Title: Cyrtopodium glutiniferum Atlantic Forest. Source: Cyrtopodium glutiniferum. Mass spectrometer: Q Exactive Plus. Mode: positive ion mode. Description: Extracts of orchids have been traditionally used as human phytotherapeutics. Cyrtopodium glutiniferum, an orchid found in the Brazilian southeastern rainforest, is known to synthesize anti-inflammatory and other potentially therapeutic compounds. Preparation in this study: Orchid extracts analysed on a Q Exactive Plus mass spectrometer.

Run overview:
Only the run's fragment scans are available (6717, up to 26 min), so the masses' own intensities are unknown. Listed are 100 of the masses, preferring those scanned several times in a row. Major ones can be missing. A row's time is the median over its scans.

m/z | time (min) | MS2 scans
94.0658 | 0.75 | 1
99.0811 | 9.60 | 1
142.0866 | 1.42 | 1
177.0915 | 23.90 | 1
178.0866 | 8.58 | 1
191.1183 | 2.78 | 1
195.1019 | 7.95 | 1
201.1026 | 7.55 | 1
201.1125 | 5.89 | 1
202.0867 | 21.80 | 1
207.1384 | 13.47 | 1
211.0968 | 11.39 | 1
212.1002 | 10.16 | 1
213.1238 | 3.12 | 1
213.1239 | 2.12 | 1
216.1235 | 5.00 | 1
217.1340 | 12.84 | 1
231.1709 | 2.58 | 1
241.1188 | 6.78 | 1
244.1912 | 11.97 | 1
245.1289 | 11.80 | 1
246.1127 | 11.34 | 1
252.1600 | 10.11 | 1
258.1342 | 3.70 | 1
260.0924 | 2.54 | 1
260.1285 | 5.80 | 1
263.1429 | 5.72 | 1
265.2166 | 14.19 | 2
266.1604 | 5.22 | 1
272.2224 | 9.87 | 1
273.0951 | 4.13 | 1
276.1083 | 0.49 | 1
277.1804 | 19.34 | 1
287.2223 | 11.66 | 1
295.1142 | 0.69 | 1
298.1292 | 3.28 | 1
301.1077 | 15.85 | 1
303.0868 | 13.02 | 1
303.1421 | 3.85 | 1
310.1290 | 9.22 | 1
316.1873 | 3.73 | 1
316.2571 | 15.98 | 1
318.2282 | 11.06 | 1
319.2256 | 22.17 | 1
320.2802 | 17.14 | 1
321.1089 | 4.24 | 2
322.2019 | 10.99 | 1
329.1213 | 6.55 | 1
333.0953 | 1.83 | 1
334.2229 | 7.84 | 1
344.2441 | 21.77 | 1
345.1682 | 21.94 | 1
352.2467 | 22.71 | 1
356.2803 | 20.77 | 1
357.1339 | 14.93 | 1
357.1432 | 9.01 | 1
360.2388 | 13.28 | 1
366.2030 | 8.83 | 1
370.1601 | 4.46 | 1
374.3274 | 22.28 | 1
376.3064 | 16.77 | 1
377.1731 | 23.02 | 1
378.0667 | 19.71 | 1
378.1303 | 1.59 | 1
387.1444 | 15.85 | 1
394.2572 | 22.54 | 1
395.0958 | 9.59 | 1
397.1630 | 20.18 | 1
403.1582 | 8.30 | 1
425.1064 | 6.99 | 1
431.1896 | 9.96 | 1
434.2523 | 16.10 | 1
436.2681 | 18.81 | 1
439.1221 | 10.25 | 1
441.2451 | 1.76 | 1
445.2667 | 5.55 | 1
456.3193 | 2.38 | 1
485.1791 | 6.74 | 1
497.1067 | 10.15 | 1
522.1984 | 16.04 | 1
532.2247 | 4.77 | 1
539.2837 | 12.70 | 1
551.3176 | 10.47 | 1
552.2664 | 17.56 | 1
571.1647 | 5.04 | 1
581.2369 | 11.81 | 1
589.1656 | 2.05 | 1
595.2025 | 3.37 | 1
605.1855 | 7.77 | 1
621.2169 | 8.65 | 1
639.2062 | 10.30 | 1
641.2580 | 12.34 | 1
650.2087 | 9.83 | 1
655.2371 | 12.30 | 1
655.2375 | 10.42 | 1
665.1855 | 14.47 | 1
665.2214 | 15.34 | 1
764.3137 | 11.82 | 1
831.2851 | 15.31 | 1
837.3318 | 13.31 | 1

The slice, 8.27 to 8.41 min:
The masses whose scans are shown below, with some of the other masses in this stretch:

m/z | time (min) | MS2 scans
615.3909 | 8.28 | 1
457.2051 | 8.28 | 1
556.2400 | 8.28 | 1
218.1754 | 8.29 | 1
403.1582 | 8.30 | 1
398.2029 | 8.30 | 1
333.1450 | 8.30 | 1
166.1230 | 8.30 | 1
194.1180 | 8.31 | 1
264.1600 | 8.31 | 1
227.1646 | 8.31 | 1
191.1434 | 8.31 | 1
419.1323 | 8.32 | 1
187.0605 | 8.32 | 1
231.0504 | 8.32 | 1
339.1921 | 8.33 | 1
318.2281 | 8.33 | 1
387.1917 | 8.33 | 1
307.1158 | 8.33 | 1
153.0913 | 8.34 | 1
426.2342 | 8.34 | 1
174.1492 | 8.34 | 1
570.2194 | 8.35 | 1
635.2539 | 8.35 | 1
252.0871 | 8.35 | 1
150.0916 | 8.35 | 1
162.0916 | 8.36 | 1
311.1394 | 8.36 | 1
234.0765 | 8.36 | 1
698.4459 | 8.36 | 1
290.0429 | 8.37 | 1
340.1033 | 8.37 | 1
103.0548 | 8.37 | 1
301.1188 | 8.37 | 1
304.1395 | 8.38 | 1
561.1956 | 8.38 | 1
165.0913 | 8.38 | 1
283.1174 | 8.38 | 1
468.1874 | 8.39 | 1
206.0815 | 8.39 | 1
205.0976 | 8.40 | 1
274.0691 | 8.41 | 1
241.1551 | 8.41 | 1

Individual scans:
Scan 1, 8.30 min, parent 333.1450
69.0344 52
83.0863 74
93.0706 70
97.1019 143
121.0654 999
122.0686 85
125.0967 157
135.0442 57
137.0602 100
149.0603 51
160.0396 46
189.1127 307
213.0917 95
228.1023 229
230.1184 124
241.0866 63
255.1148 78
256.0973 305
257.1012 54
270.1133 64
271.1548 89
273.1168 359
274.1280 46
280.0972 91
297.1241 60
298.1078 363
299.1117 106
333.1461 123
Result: Ion formula probably C17H21N2O5+. This scan alone may not settle the call. (p = 0.77).
Annotated peaks:
69.0344 C4H5O+
83.0863 C6H11+
93.0706 C7H9+
97.1019 C7H13+
121.0654 C8H9O+
125.0967 C8H13O+
135.0442 C8H7O2+
137.0602 C8H9O2+
149.0603 C9H9O2+
160.0396 C9H6NO2+
189.1127 C9H17O4+
213.0917 C14H13O2+
228.1023 C14H14NO2+
230.1184 C14H16NO2+
241.0866 C15H13O3+
255.1148 C15H15N2O2+
256.0973 C15H14NO3+
270.1133 C16H16NO3+
297.1241 C17H17N2O3+
333.1461 C17H21N2O5+ precursor

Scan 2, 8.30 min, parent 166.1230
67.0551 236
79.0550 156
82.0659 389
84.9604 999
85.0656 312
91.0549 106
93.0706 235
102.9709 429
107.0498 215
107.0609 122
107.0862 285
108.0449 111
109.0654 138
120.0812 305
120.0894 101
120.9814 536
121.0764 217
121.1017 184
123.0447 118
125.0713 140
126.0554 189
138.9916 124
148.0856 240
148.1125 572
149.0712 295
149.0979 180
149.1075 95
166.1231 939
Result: Composition C10H16NO+; not identified further.

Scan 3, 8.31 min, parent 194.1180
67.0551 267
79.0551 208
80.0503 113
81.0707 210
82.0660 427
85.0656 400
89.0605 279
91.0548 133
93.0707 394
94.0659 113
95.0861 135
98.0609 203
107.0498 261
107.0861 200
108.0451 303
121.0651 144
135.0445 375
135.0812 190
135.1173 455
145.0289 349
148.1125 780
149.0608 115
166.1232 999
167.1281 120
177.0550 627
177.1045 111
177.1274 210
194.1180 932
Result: Ion C11H16NO2+, likely [M+H]+ of C11H15NO2; structure open. (p = 0.72).
Annotated peaks:
67.0551 C5H7+
79.0551 C6H7+
80.0503 C5H6N+
81.0707 C6H9+
82.0660 C5H8N+
85.0656 C5H9O+
91.0548 C7H7+
93.0707 C7H9+
94.0659 C6H8N+
95.0861 C7H11+
98.0609 C5H8NO+
107.0498 C7H7O+
107.0861 C8H11+
108.0451 C6H6NO+
121.0651 C8H9O+
135.0445 C8H7O2+
135.0812 C9H11O+
135.1173 C10H15+
148.1125 C10H14N+
149.0608 C9H9O2+
166.1232 C10H16NO+
194.1180 C11H16NO2+ precursor

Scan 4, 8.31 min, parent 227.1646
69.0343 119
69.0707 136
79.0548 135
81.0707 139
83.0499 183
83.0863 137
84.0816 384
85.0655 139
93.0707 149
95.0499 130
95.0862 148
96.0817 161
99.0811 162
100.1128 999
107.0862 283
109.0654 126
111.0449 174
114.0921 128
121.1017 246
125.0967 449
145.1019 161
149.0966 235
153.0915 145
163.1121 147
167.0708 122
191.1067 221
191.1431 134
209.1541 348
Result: Mass differences fit H2O to 209.1541, 2 H2O to 191.1431. Low-mass fragments fit 125.0967 C8H13O+, 121.1017 C9H13+, 111.0449 C6H7O2+, 109.0654 C7H9O+, 107.0862 C8H11+, 99.0811 C6H11O+, 95.0862 C7H11+, 95.0499 C6H7O+, 93.0707 C7H9+, 85.0655 C5H9O+, 83.0863 C6H11+, 83.0499 C5H7O+, 81.0707 C6H9+, 79.0548 C6H7+, 69.0707 C5H9+, 69.0343 C4H5O+.

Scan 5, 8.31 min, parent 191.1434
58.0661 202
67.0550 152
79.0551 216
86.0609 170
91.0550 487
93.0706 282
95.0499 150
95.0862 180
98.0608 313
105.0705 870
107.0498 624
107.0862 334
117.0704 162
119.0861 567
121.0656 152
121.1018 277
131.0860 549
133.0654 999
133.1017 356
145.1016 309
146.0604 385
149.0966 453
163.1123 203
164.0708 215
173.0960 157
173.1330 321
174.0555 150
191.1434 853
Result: Composition C13H19O+; not identified further. (p = 1.00).
Annotated peaks:
67.0550 C5H7+
79.0551 C6H7+
91.0550 C7H7+
93.0706 C7H9+
95.0499 C6H7O+
95.0862 C7H11+
105.0705 C8H9+
107.0498 C7H7O+
107.0862 C8H11+
117.0704 C9H9+
119.0861 C9H11+
121.0656 C8H9O+
121.1018 C9H13+
131.0860 C10H11+
133.0654 C9H9O+
133.1017 C10H13+
145.1016 C11H13+
149.0966 C10H13O+
163.1123 C11H15O+
173.1330 C13H17+
191.1434 C13H19O+ precursor

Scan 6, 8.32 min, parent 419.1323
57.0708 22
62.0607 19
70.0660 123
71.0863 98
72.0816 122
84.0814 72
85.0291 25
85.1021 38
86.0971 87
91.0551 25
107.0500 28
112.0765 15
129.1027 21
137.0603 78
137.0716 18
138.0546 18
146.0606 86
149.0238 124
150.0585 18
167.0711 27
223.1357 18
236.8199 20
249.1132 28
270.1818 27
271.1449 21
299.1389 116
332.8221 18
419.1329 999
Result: Low-mass fragments fit 149.0238 C8H5O3+, 146.0606 C9H8NO+, 137.0716 C7H9N2O+, 129.1027 C6H13N2O+, 112.0765 C6H10NO+, 107.0500 C7H7O+, 91.0551 C7H7+, 86.0971 C5H12N+, 85.1021 C6H13+, 85.0291 C4H5O2+, 84.0814 C5H10N+, 72.0816 C4H10N+, 71.0863 C5H11+, 62.0607 C2H8NO+. Often a marker: 149.0238 (phthalate), 91.0551 (benzyl or tropylium), 86.0971 (leucine or isoleucine immonium); isomers are possible.

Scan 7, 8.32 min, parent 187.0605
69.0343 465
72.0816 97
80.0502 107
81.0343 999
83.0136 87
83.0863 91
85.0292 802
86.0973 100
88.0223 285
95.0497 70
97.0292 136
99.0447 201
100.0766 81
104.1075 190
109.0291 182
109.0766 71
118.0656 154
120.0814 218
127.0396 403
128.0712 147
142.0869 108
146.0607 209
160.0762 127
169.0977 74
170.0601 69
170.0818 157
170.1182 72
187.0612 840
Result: Mass differences fit C2H4O2 to 127.0396. Low-mass fragments fit 127.0396 C6H7O3+, 120.0814 C8H10N+, 118.0656 C8H8N+, 109.0291 C6H5O2+, 99.0447 C5H7O2+, 97.0292 C5H5O2+, 95.0497 C6H7O+, 85.0292 C4H5O2+, 83.0863 C6H11+, 83.0136 C4H3O2+, 81.0343 C5H5O+, 80.0502 C5H6N+, 69.0343 C4H5O+. Often a marker: 120.0814 (phenylalanine immonium); isomers are possible.

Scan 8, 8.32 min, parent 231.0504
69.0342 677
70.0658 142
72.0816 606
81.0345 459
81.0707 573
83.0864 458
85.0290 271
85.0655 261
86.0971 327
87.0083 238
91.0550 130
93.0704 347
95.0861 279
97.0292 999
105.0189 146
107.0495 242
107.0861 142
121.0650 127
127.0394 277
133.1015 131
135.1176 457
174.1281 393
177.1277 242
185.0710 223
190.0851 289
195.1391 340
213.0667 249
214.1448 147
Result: Low-mass fragments fit 127.0394 C6H7O3+, 105.0189 C3H5O4+, 97.0292 C5H5O2+, 87.0083 C3H3O3+, 85.0655 C5H9O+, 85.0290 C4H5O2+, 69.0342 C4H5O+.

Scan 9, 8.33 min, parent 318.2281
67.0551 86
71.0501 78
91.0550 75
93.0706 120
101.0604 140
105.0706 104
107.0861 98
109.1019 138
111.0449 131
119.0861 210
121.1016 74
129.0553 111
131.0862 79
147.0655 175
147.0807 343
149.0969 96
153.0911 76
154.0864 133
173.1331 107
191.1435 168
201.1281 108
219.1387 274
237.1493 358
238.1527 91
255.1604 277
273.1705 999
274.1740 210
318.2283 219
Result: Mass differences fit C2H7N to 273.1705. Low-mass fragments fit 129.0553 C6H9O3+, 111.0449 C6H7O2+, 109.1019 C8H13+, 107.0861 C8H11+, 105.0706 C8H9+, 101.0604 C5H9O2+, 93.0706 C7H9+, 91.0550 C7H7+, 67.0551 C5H7+.

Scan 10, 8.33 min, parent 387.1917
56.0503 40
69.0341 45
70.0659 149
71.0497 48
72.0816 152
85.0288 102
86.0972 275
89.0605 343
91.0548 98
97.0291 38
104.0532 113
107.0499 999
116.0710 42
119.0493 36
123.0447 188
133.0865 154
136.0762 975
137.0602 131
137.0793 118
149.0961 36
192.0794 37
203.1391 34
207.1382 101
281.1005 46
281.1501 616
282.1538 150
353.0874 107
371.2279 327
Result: Low-mass fragments fit 136.0762 C8H10NO+, 133.0865 C6H13O3+, 123.0447 C7H7O2+, 107.0499 C7H7O+, 91.0548 C7H7+, 89.0605 C4H9O2+, 86.0972 C5H12N+, 85.0288 C4H5O2+, 72.0816 C4H10N+, 70.0659 C4H8N+. Often a marker: 136.0762 (tyrosine immonium), 133.0865 (polyethylene glycol unit), 89.0605 (polyethylene glycol unit); isomers are possible.

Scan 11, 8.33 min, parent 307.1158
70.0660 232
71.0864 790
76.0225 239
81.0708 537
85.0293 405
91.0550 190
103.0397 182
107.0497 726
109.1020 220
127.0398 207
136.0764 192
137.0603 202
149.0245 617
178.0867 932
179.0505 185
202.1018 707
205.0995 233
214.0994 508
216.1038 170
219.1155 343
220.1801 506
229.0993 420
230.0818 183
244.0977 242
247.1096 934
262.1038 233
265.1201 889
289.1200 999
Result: Low-mass fragments fit 136.0764 C8H10NO+, 127.0398 C6H7O3+, 109.1020 C8H13+, 107.0497 C7H7O+, 103.0397 C4H7O3+, 91.0550 C7H7+, 85.0293 C4H5O2+, 81.0708 C6H9+, 71.0864 C5H11+, 70.0660 C4H8N+. Often a marker: 136.0764 (tyrosine immonium), 91.0550 (benzyl or tropylium), 70.0660 (proline immonium); isomers are possible.

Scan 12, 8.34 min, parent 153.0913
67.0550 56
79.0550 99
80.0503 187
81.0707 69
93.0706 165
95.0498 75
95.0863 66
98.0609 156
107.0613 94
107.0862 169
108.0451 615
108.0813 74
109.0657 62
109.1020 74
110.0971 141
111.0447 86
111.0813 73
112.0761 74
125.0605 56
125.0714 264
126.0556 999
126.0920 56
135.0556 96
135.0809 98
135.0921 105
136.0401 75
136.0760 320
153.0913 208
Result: Ion C9H13O2+, likely [M+H]+ of C9H12O2; structure open. Much of the strong signal is not assigned to this ion.

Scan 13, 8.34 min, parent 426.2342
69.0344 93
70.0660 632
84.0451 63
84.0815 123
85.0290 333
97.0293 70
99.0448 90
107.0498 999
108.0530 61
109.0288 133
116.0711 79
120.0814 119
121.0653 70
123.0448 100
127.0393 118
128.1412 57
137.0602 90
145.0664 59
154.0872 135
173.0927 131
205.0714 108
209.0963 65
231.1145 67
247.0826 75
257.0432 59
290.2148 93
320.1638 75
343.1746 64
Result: Tentative formulas, best first: C18H36NO10+, score 0.82. If C18H36NO10+: peaks explained: 209.0963 C15H13O+, 205.0714 C8H13O6+, 154.0872 C8H12NO2+, 145.0664 C10H9O+, 137.0602 C8H9O2+, 127.0393 C6H7O3+, 123.0448 C7H7O2+, 121.0653 C8H9O+, 109.0288 C6H5O2+, 107.0498 C7H7O+, 99.0448 C5H7O2+, 97.0293 C5H5O2+, 85.0290 C4H5O2+, 69.0344 C4H5O+.

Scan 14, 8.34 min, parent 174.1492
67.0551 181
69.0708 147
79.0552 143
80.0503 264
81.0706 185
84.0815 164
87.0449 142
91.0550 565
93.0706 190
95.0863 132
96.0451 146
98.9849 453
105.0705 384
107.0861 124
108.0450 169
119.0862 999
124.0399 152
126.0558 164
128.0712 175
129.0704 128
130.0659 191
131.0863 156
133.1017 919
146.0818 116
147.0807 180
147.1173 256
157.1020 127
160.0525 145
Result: Ion C9H20NO2+, likely [M+H]+ of C9H19NO2; structure open. Much of the strong signal is not assigned to this ion.

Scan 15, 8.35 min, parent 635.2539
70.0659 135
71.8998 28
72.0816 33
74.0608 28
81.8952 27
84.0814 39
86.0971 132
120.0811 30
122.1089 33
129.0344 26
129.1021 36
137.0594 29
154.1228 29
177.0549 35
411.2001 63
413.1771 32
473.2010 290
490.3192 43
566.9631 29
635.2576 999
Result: Low-mass fragments fit 120.0811 C8H10N+, 86.0971 C5H12N+, 84.0814 C5H10N+, 74.0608 C3H8NO+, 72.0816 C4H10N+, 70.0659 C4H8N+. Often a marker: 86.0971 (leucine or isoleucine immonium), 70.0659 (proline immonium); isomers are possible.

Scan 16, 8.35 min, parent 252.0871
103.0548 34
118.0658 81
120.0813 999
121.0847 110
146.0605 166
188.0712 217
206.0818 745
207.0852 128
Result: Likely n-carboxyacetyl-d-phenylalanine, O=C(O)CC(=O)NC(Cc1ccccc1)C(=O)O (C12H13NO5, [M+H]+). (p = 0.74). Class: Carboxylic acids and derivatives.
Chance of each structure for C12H13NO5 [M+H]+:
n-carboxyacetyl-d-phenylalanine, O=C(O)CC(=O)NC(Cc1ccccc1)C(=O)O 0.74
something else 0.26
Annotated peaks:
118.0658 C8H8N+
120.0813 C8H10N+ phenylalanine immonium
146.0605 C9H8NO+
188.0712 C11H10NO2+
206.0818 C11H12NO3+

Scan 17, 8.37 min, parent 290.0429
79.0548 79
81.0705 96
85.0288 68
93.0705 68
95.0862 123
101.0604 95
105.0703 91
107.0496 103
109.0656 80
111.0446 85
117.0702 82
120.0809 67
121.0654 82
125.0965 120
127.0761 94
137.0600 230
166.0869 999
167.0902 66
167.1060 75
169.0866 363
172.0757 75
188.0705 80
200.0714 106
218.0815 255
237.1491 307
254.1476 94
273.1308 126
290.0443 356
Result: Appears at about the same time as scan 16, and the two masses fit one molecule, C12H13NO5, as [M+H]+ there and [M+K]+ here. [M+K]+ of C12H13NO5; best candidate, uncertain: n-carboxyacetyl-d-phenylalanine, O=C(O)CC(=O)NC(Cc1ccccc1)C(=O)O. This ion alone may not settle the call. (p = 0.69).
Annotated peaks:
79.0548 C6H7+
81.0705 C6H9+
85.0288 C4H5O2+
93.0705 C7H9+
95.0862 C7H11+
101.0604 C5H9O2+
105.0703 C8H9+
107.0496 C7H7O+
109.0656 C7H9O+
111.0446 C6H7O2+
117.0702 C9H9+
120.0809 C8H10N+
121.0654 C8H9O+
127.0761 C7H11O2+
137.0600 C8H9O2+
166.0869 C9H12NO2+
169.0866 C9H13O3+
172.0757 C11H10NO+
200.0714 C12H10NO2+
290.0443 C12H13KNO5+ precursor

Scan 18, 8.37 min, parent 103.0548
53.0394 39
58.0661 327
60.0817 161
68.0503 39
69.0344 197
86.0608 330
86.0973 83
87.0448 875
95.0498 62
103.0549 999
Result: Composition C8H7+; not identified further. Possibly formed in the source. Much of the strong signal is not assigned to this ion.

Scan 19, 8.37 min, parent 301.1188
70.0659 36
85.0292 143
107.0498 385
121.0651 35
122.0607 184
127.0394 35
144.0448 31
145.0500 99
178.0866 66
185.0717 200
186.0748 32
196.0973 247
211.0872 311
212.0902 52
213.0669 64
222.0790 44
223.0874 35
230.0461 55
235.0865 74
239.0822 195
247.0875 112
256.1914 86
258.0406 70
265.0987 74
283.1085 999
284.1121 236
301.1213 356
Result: [M+H]+ of C16H16N2O4; best candidate, uncertain: 3,4,5-trihydroxy-1-(9H-pyrido[3,4-b]indol-1-yl)pentan-1-one, O=C(CC(O)C(O)CO)c1nccc2c1[nH]c1ccccc12. (p = 0.62).
Chance of each structure for C16H16N2O4 [M+H]+:
3,4,5-trihydroxy-1-(9H-pyrido[3,4-b]indol-1-yl)pentan-1-one, O=C(CC(O)C(O)CO)c1nccc2c1[nH]c1ccccc12 0.62
3,4,5-trihydroxy-2-(9H-pyrido[3,4-b]indol-1-yl)pentanal, O=CC(c1nccc2c1[nH]c1ccccc12)C(O)C(O)CO 0.05
something else 0.33
Annotated peaks:
85.0292 C4H5O2+
107.0498 C7H7O+
122.0607 C7H8NO+
145.0500 C6H9O4+
178.0866 C10H12NO2+
185.0717 C11H9N2O+
196.0973 C10H14NO3+
211.0872 C13H11N2O+
213.0669 C12H9N2O2+
230.0461 C12H8NO4+
239.0822 C14H11N2O2+
247.0875 C16H11N2O+
265.0987 C16H13N2O2+
283.1085 C16H15N2O3+
301.1213 C16H17N2O4+ precursor

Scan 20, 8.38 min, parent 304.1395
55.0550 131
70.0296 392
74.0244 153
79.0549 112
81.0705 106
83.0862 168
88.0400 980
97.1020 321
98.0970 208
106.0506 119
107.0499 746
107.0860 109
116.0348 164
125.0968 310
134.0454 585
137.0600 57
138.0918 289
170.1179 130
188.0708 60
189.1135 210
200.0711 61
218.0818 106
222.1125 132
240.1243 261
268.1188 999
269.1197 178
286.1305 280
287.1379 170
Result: Composition C13H22NO7+; not identified further. (p = 1.00).
Annotated peaks:
55.0550 C4H7+
70.0296 C3H4NO+
74.0244 C2H4NO2+
79.0549 C6H7+
81.0705 C6H9+
83.0862 C6H11+
88.0400 C3H6NO2+
97.1020 C7H13+
98.0970 C6H12N+
106.0506 C3H8NO3+
107.0499 C7H7O+
107.0860 C8H11+
116.0348 C4H6NO3+
125.0968 C8H13O+
134.0454 C4H8NO4+
137.0600 C8H9O2+
138.0918 C8H12NO+
170.1179 C9H16NO2+
188.0708 C11H10NO2+
189.1135 C9H17O4+
200.0711 C12H10NO2+
218.0818 C12H12NO3+
240.1243 C12H18NO4+
268.1188 C13H18NO5+
286.1305 C13H20NO6+
287.1379 C13H21NO6+•

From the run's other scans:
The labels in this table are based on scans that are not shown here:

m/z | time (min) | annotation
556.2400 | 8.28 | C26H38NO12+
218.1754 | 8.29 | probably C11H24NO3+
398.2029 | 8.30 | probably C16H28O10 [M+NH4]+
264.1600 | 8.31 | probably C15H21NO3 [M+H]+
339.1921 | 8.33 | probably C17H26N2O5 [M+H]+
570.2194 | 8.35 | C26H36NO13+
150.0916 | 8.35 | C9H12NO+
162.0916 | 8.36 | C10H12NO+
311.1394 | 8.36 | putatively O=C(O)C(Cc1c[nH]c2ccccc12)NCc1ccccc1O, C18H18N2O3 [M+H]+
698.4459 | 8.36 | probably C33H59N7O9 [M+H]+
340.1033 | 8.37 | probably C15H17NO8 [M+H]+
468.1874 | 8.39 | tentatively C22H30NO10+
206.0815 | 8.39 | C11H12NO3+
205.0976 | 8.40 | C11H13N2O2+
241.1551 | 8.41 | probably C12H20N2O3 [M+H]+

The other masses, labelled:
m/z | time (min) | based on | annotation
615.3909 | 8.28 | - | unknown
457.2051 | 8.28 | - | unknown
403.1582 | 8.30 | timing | probably [M+Na]+ of the molecule that gives 398.2029 (C16H28O10)
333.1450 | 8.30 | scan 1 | tentatively C17H21N2O5+
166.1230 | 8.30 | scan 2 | probably C10H16NO+
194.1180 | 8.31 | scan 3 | probably C11H15NO2 [M+H]+
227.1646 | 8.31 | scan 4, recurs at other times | unknown (perhaps background, or a peak's tail)
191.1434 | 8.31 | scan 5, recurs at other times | C13H19O+ (perhaps background, or a peak's tail)
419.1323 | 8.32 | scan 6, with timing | probably [M+K]+ of the molecule that gives 398.2029 (C16H28O10)
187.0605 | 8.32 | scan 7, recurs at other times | unknown (perhaps background, or a peak's tail)
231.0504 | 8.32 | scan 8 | unknown
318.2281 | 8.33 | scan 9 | unknown
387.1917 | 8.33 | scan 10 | unknown
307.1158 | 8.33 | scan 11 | unknown
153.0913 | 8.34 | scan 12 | probably C9H12O2 [M+H]+ (the spectrum may be mixed)
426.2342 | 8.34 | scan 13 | unknown
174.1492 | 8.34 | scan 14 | probably C9H19NO2 [M+H]+ (the spectrum may be mixed)
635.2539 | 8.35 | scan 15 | unknown
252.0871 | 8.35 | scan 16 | likely n-carboxyacetyl-d-phenylalanine, C12H13NO5 [M+H]+
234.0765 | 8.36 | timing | probably [M+H-H2O]+ of the molecule that gives 252.0871 (likely n-carboxyacetyl-d-phenylalanine)
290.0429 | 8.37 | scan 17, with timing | probably [M+K]+ of the molecule that gives 252.0871 (likely n-carboxyacetyl-d-phenylalanine)
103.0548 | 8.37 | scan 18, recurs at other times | probably C8H7+ (the spectrum may be mixed) (perhaps background, or a peak's tail)
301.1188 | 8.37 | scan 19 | tentatively 3,4,5-trihydroxy-1-(9H-pyrido[3,4-b]indol-1-yl)pentan-1-one, C16H16N2O4 [M+H]+
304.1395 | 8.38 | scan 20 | C13H22NO7+
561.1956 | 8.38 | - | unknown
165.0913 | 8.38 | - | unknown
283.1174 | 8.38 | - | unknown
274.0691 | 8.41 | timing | probably [M+Na]+ of the molecule that gives 252.0871 (likely n-carboxyacetyl-d-phenylalanine)

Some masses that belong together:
- At 8.30 min, 3 masses probably come from one molecule, C16H28O10: 398.2029 [M+NH4]+, 403.1582 [M+Na]+ and 419.1323 [M+K]+.
- At 8.35 min, 4 masses probably come from one molecule, likely n-carboxyacetyl-d-phenylalanine (C12H13NO5): 252.0871 [M+H]+, 274.0691 [M+Na]+, 290.0429 [M+K]+ and 234.0765 [M+H-H2O]+.